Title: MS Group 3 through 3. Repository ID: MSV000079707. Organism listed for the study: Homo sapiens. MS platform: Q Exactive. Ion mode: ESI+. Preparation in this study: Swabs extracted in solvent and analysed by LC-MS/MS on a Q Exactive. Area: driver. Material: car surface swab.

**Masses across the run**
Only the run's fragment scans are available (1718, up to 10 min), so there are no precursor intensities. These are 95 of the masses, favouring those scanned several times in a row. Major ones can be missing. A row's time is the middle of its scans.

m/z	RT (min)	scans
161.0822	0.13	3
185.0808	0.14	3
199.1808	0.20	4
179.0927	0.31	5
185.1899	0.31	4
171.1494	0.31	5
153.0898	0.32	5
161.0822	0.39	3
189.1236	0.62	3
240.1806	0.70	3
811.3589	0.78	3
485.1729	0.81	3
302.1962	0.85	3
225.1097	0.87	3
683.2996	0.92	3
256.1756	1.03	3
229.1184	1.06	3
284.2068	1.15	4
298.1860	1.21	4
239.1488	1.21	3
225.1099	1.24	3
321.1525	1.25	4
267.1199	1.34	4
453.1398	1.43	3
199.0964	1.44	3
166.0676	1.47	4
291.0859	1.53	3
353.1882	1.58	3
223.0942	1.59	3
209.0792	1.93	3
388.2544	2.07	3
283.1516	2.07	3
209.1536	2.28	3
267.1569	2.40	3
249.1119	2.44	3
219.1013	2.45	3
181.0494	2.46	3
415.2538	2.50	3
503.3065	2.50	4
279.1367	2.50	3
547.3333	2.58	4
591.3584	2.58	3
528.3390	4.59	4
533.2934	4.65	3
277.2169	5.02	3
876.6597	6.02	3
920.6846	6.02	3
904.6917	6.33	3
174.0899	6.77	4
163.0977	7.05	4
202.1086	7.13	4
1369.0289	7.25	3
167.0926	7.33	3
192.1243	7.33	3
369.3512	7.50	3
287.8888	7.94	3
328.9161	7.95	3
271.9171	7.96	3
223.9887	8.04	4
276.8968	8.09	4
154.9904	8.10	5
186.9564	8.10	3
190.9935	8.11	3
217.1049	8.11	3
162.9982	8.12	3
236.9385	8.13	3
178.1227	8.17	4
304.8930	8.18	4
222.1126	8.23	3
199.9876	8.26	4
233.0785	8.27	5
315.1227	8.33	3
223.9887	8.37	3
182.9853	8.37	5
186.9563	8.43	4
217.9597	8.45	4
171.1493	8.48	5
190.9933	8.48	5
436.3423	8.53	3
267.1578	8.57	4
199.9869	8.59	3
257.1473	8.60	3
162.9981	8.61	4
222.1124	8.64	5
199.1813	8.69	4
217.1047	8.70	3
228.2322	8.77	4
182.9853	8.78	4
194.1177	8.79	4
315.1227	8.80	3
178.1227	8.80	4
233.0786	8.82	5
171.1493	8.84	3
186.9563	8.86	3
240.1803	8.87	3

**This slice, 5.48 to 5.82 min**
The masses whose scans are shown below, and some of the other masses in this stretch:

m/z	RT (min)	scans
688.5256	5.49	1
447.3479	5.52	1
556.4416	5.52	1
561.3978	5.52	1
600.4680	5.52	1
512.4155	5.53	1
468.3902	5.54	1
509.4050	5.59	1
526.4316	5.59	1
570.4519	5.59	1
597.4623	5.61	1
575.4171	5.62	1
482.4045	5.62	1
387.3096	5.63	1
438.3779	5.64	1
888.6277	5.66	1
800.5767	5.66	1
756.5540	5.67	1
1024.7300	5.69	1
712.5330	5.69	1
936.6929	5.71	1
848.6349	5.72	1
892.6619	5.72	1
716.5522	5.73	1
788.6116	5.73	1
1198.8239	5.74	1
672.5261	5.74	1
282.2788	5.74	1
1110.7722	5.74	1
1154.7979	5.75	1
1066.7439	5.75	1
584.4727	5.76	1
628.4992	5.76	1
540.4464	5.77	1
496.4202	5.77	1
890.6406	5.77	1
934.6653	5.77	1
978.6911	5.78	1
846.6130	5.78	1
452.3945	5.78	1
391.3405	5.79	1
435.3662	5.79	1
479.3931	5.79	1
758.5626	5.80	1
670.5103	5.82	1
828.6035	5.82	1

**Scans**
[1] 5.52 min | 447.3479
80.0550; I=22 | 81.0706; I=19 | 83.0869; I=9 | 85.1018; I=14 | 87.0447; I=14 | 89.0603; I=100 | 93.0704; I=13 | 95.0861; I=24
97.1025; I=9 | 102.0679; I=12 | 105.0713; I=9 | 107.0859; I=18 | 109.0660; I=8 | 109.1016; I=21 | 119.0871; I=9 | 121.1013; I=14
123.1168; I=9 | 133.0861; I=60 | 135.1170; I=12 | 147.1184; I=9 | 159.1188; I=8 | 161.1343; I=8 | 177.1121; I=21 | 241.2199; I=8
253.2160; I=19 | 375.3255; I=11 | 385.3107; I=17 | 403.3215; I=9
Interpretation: Low-mass fragments fit 135.1170 C10H15+, 123.1168 C9H15+, 121.1013 C9H13+, 109.1016 C8H13+, 107.0859 C8H11+, 95.0861 C7H11+, 93.0704 C7H9+, 89.0603 C4H9O2+, 87.0447 C4H7O2+, 85.1018 C6H13+, 81.0706 C6H9+. Commonly read as 89.0603 (polyethylene glycol unit), though other structures fit.

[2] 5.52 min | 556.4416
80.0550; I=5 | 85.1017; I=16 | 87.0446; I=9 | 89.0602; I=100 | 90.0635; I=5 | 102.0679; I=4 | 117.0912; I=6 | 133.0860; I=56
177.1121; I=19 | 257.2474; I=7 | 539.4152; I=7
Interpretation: Tentatively Octaethylene glycol monododecyl ether, CCCCCCCCCCCCOCCOCCOCCOCCOCCOCCOCCOCCO or a related isomer (C28H58O9, [M+NH4]+). (p = 0.58). Class: Organooxygen compounds.
Peak formulas, by exact mass:
  85.1017 = C6H13+
  87.0446 = C4H7O2+
  89.0602 = C4H9O2+
  117.0912 = C6H13O2+
  257.2474 = C16H33O2+
  539.4152 = C28H59O9+ loss of NH3

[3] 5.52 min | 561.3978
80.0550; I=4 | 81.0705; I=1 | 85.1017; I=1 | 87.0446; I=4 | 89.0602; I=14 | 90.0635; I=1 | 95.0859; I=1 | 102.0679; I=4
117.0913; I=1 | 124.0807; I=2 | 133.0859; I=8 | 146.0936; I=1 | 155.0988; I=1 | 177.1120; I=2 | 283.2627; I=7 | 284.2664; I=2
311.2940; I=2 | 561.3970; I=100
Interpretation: Elutes with scan 2, and the two masses fit one molecule, C28H58O9, as [M+NH4]+ there and [M+Na]+ here. Tentatively Octaethylene glycol monododecyl ether, CCCCCCCCCCCCOCCOCCOCCOCCOCCOCCOCCOCCO or a related isomer (C28H58O9, [M+Na]+). (p = 0.70). Class: Organooxygen compounds. Another ion of the same compound would help confirm this.
Peak formulas, by exact mass:
  81.0705 = C6H9+
  85.1017 = C6H13+
  87.0446 = C4H7O2+
  89.0602 = C4H9O2+
  95.0859 = C7H11+
  117.0913 = C6H13O2+
  283.2627 = C18H35O2+
  311.2940 = C20H39O2+
  561.3970 = C28H58NaO9+ (precursor)

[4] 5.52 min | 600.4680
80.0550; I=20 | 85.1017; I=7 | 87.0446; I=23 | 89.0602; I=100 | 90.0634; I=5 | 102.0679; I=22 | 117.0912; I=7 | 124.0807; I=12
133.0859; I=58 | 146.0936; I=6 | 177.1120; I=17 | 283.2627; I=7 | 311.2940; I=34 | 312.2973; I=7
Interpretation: Likely Polidocanol, CCCCCCCCCCCCOCCOCCOCCOCCOCCOCCOCCOCCOCCO or a close isomer (C30H62O10, [M+NH4]+). (p = 0.78).
Peak formulas, by exact mass:
  85.1017 = C6H13+
  87.0446 = C4H7O2+
  89.0602 = C4H9O2+
  117.0912 = C6H13O2+
  283.2627 = C18H35O2+
  311.2940 = C20H39O2+

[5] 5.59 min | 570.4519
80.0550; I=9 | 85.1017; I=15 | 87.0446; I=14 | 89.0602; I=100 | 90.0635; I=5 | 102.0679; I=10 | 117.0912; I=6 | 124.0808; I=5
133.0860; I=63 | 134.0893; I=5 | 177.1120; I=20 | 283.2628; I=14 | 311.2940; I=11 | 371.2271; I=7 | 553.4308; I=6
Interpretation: Low-mass fragments fit 117.0912 C6H13O2+, 89.0602 C4H9O2+, 87.0446 C4H7O2+, 85.1017 C6H13+. Commonly read as 89.0602 (polyethylene glycol unit), though other structures fit.

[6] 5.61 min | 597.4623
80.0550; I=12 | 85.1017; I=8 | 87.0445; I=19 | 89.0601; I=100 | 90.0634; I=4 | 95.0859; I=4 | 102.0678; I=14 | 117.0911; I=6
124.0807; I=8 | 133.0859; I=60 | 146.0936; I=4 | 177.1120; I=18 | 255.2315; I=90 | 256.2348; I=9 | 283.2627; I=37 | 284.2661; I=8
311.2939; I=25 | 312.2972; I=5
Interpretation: Low-mass fragments fit 117.0911 C6H13O2+, 89.0601 C4H9O2+, 87.0445 C4H7O2+, 85.1017 C6H13+. Commonly read as 89.0601 (polyethylene glycol unit), though other structures fit.

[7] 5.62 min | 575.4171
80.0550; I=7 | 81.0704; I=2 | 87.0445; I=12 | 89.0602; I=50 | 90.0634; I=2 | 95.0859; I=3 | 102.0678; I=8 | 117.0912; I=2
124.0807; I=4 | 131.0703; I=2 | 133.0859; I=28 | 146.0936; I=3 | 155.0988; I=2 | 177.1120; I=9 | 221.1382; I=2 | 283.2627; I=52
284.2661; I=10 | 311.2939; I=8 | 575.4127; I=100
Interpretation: Formula candidates: C31H59O9+, score 0.22. Low-mass fragments fit 95.0859 C7H11+, 89.0602 C4H9O2+, 87.0445 C4H7O2+. Commonly read as 89.0602 (polyethylene glycol unit), though other structures fit.

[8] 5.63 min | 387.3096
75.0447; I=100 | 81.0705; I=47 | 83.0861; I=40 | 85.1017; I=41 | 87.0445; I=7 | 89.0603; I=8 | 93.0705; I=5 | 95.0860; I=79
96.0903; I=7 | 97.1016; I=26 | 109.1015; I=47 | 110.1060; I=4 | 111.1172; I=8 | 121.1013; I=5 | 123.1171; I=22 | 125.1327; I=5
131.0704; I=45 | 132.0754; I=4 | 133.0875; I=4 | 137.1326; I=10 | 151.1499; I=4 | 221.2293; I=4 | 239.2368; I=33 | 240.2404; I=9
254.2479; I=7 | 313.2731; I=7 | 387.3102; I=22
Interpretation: Ion C22H43O5+, likely [M+H]+ of C22H42O5; structure open. (p = 0.72).
Peak formulas, by exact mass:
  75.0447 = C3H7O2+
  81.0705 = C6H9+
  83.0861 = C6H11+
  85.1017 = C6H13+
  87.0445 = C4H7O2+
  93.0705 = C7H9+
  95.0860 = C7H11+
  97.1016 = C7H13+
  109.1015 = C8H13+
  111.1172 = C8H15+
  121.1013 = C9H13+
  123.1171 = C9H15+
  125.1327 = C9H17+
  131.0704 = C6H11O3+
  137.1326 = C10H17+
  239.2368 = C16H31O+
  313.2731 = C19H37O3+ loss of C3H6O2
  387.3102 = C22H43O5+ (precursor)
Possible structures for C22H44O6 [M+H-H2O]+ (probability):
  [3-(2,3-dihydroxypropoxy)-2-hydroxypropyl] hexadecanoate, CCCCCCCCCCCCCCCC(=O)OCC(O)COCC(O)CO (0.05)
  not listed (0.95)

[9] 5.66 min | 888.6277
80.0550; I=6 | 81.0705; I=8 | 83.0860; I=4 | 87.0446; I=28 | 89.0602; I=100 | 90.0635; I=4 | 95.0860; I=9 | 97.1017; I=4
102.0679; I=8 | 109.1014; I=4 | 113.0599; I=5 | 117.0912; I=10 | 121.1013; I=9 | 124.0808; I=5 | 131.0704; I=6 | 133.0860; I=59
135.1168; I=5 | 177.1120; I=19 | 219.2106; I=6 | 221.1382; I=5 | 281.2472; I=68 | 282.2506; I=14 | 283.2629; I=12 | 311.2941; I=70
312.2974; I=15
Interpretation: Low-mass fragments fit 131.0704 C6H11O3+, 121.1013 C9H13+, 117.0912 C6H13O2+, 113.0599 C6H9O2+, 95.0860 C7H11+, 89.0602 C4H9O2+, 87.0446 C4H7O2+, 81.0705 C6H9+. Commonly read as 89.0602 (polyethylene glycol unit), though other structures fit.

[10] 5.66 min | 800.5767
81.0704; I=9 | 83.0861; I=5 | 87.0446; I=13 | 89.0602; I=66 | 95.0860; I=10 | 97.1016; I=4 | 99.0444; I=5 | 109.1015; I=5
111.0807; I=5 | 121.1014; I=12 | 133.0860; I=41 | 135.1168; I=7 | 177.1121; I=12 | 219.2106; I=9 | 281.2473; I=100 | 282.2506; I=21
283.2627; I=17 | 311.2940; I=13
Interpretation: Ion C40H82NO14+, likely [M+NH4]+ of C40H78O14; structure open. (p = 0.85).
Peak formulas, by exact mass:
  81.0704 = C6H9+
  83.0861 = C6H11+
  87.0446 = C4H7O2+
  89.0602 = C4H9O2+
  95.0860 = C7H11+
  97.1016 = C7H13+
  99.0444 = C5H7O2+
  109.1015 = C8H13+
  111.0807 = C7H11O+
  121.1014 = C9H13+
  135.1168 = C10H15+
  219.2106 = C16H27+
  281.2473 = C18H33O2+
  283.2627 = C18H35O2+
  311.2940 = C20H39O2+
Possible structures for C40H78O14 [M+NH4]+ (probability):
  CCCCCCC=CCCCCCCCC(=O)OCCOCCOCCOCCOCCOCCOCCOCCOCCOCCOCCOCCO (in silico) (0.13)
  CCCCCCC(O)CC=CCCCCCCCC(=O)OCCOCCOCCOCCOCCOCCOCCOCCOCCOCCOCCO (in silico) (0.04)
  not listed (0.83)

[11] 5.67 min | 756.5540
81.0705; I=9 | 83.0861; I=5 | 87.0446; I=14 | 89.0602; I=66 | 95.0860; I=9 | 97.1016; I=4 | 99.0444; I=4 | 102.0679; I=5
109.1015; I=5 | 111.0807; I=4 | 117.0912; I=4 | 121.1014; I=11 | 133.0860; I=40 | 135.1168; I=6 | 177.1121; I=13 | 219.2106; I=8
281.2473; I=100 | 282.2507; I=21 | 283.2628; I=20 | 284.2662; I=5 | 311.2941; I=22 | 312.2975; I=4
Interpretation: Best ion formula, uncertain: C42H79NO8P+. (p = 0.59). Class: Glycerophospholipids.
Peak formulas, by exact mass:
  81.0705 = C6H9+
  83.0861 = C6H11+
  87.0446 = C4H7O2+
  95.0860 = C7H11+
  97.1016 = C7H13+
  99.0444 = C5H7O2+
  109.1015 = C8H13+
  111.0807 = C7H11O+
  117.0912 = C6H13O2+
  121.1014 = C9H13+
  135.1168 = C10H15+
  219.2106 = C16H27+
  281.2473 = C18H33O2+
  283.2628 = C18H35O2+
  311.2941 = C20H39O2+

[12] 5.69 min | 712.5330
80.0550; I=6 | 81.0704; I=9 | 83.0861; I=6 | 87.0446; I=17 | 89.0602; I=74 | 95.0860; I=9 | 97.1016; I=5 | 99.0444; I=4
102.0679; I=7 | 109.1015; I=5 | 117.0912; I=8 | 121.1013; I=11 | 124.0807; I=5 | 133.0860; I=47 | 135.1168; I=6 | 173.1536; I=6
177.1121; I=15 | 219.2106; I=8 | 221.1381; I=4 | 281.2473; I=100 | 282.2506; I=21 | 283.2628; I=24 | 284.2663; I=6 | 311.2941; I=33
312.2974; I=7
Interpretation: Formula candidates: C40H74NO9+, score 0.37; C38H75NNaO9+, score 0.11. Low-mass fragments fit 135.1168 C10H15+, 121.1013 C9H13+, 117.0912 C6H13O2+, 95.0860 C7H11+, 89.0602 C4H9O2+, 87.0446 C4H7O2+, 83.0861 C6H11+, 81.0704 C6H9+. Commonly read as 89.0602 (polyethylene glycol unit), though other structures fit.

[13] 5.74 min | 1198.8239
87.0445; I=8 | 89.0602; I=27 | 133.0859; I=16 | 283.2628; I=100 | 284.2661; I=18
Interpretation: Low-mass fragments fit 89.0602 C4H9O2+, 87.0445 C4H7O2+. Commonly read as 89.0602 (polyethylene glycol unit), though other structures fit.

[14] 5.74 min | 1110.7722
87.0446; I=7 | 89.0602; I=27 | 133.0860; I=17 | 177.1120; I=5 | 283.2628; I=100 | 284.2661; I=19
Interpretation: Low-mass fragments fit 89.0602 C4H9O2+, 87.0446 C4H7O2+. Commonly read as 89.0602 (polyethylene glycol unit), though other structures fit.

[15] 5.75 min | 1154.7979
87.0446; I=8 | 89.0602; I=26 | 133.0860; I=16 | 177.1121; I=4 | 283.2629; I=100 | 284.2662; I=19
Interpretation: Ion C56H116NO22+, likely [M+NH4]+ of C56H112O22; structure open. (p = 0.85).
Peak formulas, by exact mass:
  87.0446 = C4H7O2+
  89.0602 = C4H9O2+
  283.2629 = C18H35O2+
Possible structures for C56H112O22 [M+NH4]+ (probability):
  CCCCCCCCCCCCCCCC(=O)OCCOCCOCCOCCOCCOCCOCCOCCOCCOCCOCCOCCOCCOCCOCCOCCOCCOCCOCCOCCO (in silico) (0.16)
  not listed (0.84)

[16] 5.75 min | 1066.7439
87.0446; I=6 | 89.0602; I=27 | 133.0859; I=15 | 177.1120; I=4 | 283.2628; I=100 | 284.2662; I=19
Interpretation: Ion C52H108NO20+, likely [M+NH4]+ of C52H104O20; structure open. (p = 0.83).
Peak formulas, by exact mass:
  87.0446 = C4H7O2+
  89.0602 = C4H9O2+
  283.2628 = C18H35O2+
Possible structures for C52H104O20 [M+NH4]+ (probability):
  CCCCCCCCCCCCCCCC(=O)OCCOCCOCCOCCOCCOCCOCCOCCOCCOCCOCCOCCOCCOCCOCCOCCOCCOCCO (in silico) (0.20)
  not listed (0.80)

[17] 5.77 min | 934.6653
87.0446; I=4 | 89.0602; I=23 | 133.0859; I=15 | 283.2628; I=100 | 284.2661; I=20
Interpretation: Likely CCCCCCCCCCCCCCCC(=O)OCCOCCOCCOCCOCCOCCOCCOCCOCCOCCOCCOCCOCCOCCOCCO or a close isomer (C46H92O17, [M+NH4]+). (p = 0.71). Class: Fatty Acyls.
Peak formulas, by exact mass:
  87.0446 = C4H7O2+
  89.0602 = C4H9O2+
  283.2628 = C18H35O2+

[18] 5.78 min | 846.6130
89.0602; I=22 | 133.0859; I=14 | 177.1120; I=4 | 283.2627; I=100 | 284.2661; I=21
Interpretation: Likely CCCCCCCCCCCCCCCC(=O)OCCOCCOCCOCCOCCOCCOCCOCCOCCOCCOCCOCCOCCO or a close isomer (C42H84O15, [M+NH4]+). (p = 0.74). Class: Fatty Acyls.
Peak formulas, by exact mass:
  89.0602 = C4H9O2+
  283.2627 = C18H35O2+

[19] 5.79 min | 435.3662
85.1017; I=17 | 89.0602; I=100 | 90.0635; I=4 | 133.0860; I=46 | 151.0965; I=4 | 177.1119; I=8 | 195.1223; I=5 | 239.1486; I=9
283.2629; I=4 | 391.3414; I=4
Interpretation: Tentatively CCCCCCCCCCCCCCOCCOCCOCCOCCOCCO or a related isomer (C24H50O6, [M+H]+). (p = 0.57). Class: Organooxygen compounds.
Peak formulas, by exact mass:
  85.1017 = C6H13+
  151.0965 = C6H15O4+
  195.1223 = C8H19O5+
  239.1486 = C10H23O6+
  391.3414 = C22H47O5+ loss of C2H4O

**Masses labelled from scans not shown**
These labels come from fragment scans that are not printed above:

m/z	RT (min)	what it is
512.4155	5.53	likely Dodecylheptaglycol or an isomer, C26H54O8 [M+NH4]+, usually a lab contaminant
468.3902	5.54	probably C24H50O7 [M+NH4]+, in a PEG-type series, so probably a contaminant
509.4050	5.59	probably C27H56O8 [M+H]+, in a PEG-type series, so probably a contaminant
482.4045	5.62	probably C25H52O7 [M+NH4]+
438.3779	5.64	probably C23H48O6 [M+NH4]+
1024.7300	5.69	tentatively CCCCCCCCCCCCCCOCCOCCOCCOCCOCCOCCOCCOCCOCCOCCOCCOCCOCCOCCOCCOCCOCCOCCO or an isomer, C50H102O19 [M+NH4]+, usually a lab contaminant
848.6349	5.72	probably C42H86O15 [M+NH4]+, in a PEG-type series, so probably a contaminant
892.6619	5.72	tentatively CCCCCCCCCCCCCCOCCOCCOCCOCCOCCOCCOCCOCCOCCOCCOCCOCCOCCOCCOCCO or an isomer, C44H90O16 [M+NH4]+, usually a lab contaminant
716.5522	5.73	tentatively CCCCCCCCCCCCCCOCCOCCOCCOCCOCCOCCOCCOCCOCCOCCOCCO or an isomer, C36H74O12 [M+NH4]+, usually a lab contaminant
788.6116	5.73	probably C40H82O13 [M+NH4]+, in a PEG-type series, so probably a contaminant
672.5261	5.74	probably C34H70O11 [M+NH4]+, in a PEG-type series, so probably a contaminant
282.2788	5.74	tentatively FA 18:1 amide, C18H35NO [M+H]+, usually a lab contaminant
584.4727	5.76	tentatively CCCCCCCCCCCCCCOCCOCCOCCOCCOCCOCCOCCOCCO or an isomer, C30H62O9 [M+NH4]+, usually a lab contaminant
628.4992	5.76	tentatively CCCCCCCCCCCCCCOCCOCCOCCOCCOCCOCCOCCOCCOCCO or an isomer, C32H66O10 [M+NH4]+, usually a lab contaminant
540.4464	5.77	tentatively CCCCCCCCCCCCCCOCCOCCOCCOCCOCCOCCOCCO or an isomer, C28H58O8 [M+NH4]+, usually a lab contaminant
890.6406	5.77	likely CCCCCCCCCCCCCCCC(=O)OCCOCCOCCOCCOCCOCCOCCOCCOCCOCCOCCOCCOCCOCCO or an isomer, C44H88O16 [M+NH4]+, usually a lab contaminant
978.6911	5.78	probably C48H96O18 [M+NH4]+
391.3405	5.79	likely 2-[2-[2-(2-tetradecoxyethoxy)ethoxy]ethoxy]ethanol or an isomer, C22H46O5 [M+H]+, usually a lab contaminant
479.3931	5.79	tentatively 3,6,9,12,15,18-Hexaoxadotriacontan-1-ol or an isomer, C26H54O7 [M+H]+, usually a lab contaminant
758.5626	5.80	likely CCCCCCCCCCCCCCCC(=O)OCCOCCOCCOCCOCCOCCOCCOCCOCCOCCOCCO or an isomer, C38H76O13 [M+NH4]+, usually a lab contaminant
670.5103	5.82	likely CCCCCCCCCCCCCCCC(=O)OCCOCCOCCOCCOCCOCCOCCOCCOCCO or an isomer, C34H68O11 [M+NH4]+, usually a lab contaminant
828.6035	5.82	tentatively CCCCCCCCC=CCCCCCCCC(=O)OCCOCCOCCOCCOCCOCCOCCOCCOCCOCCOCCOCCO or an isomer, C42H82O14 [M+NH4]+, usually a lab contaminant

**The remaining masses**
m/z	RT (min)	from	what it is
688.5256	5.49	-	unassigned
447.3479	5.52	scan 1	unassigned
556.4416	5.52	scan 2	tentatively Octaethylene glycol monododecyl ether or an isomer, C28H58O9 [M+NH4]+, usually a lab contaminant
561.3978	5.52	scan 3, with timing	probably [M+Na]+ of the molecule that gives 556.4416 (tentatively Octaethylene glycol monododecyl ether or an isomer), usually a lab contaminant
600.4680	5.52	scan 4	likely Polidocanol or an isomer, C30H62O10 [M+NH4]+, usually a lab contaminant
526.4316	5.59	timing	probably [M+NH4]+ of the molecule that gives 509.4050 (C27H56O8), in a PEG-type series, so probably a contaminant
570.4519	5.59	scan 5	unassigned
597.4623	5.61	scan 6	unassigned
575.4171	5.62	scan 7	unassigned
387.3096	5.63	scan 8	probably C22H42O5 [M+H]+
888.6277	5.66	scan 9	unassigned
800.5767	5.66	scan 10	probably C40H78O14 [M+NH4]+
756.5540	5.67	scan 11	tentatively C42H79NO8P+
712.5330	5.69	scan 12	unassigned
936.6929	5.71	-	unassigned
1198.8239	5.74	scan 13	unassigned
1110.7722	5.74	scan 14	unassigned
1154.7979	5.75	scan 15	probably C56H112O22 [M+NH4]+
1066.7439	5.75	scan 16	probably C52H104O20 [M+NH4]+
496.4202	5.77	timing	probably [M+NH4]+ of the molecule that gives 479.3931 (tentatively 3,6,9,12,15,18-Hexaoxadotriacontan-1-ol or an isomer), usually a lab contaminant
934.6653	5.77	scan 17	likely CCCCCCCCCCCCCCCC(=O)OCCOCCOCCOCCOCCOCCOCCOCCOCCOCCOCCOCCOCCOCCOCCO or an isomer, C46H92O17 [M+NH4]+, usually a lab contaminant
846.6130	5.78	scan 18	likely CCCCCCCCCCCCCCCC(=O)OCCOCCOCCOCCOCCOCCOCCOCCOCCOCCOCCOCCOCCO or an isomer, C42H84O15 [M+NH4]+, usually a lab contaminant
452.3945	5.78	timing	probably [M+NH4]+ of the molecule that gives 435.3662 (tentatively CCCCCCCCCCCCCCOCCOCCOCCOCCOCCO or an isomer), usually a lab contaminant
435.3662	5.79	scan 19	tentatively CCCCCCCCCCCCCCOCCOCCOCCOCCOCCO or an isomer, C24H50O6 [M+H]+, usually a lab contaminant

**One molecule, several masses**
- At 5.52 min, 2 masses probably come from one molecule, tentatively Octaethylene glycol monododecyl ether or an isomer (C28H58O9), usually a lab contaminant: 556.4416 [M+NH4]+ and 561.3978 [M+Na]+.
- At 5.59 min, 2 masses probably come from one molecule, C27H56O8, in a PEG-type series, so probably a contaminant: 509.4050 [M+H]+ and 526.4316 [M+NH4]+.
- At 5.79 min, 2 masses probably come from one molecule, tentatively CCCCCCCCCCCCCCOCCOCCOCCOCCOCCO or an isomer (C24H50O6), usually a lab contaminant: 435.3662 [M+H]+ and 452.3945 [M+NH4]+.
- At 5.79 min, 2 masses probably come from one molecule, tentatively 3,6,9,12,15,18-Hexaoxadotriacontan-1-ol or an isomer (C26H54O7), usually a lab contaminant: 479.3931 [M+H]+ and 496.4202 [M+NH4]+.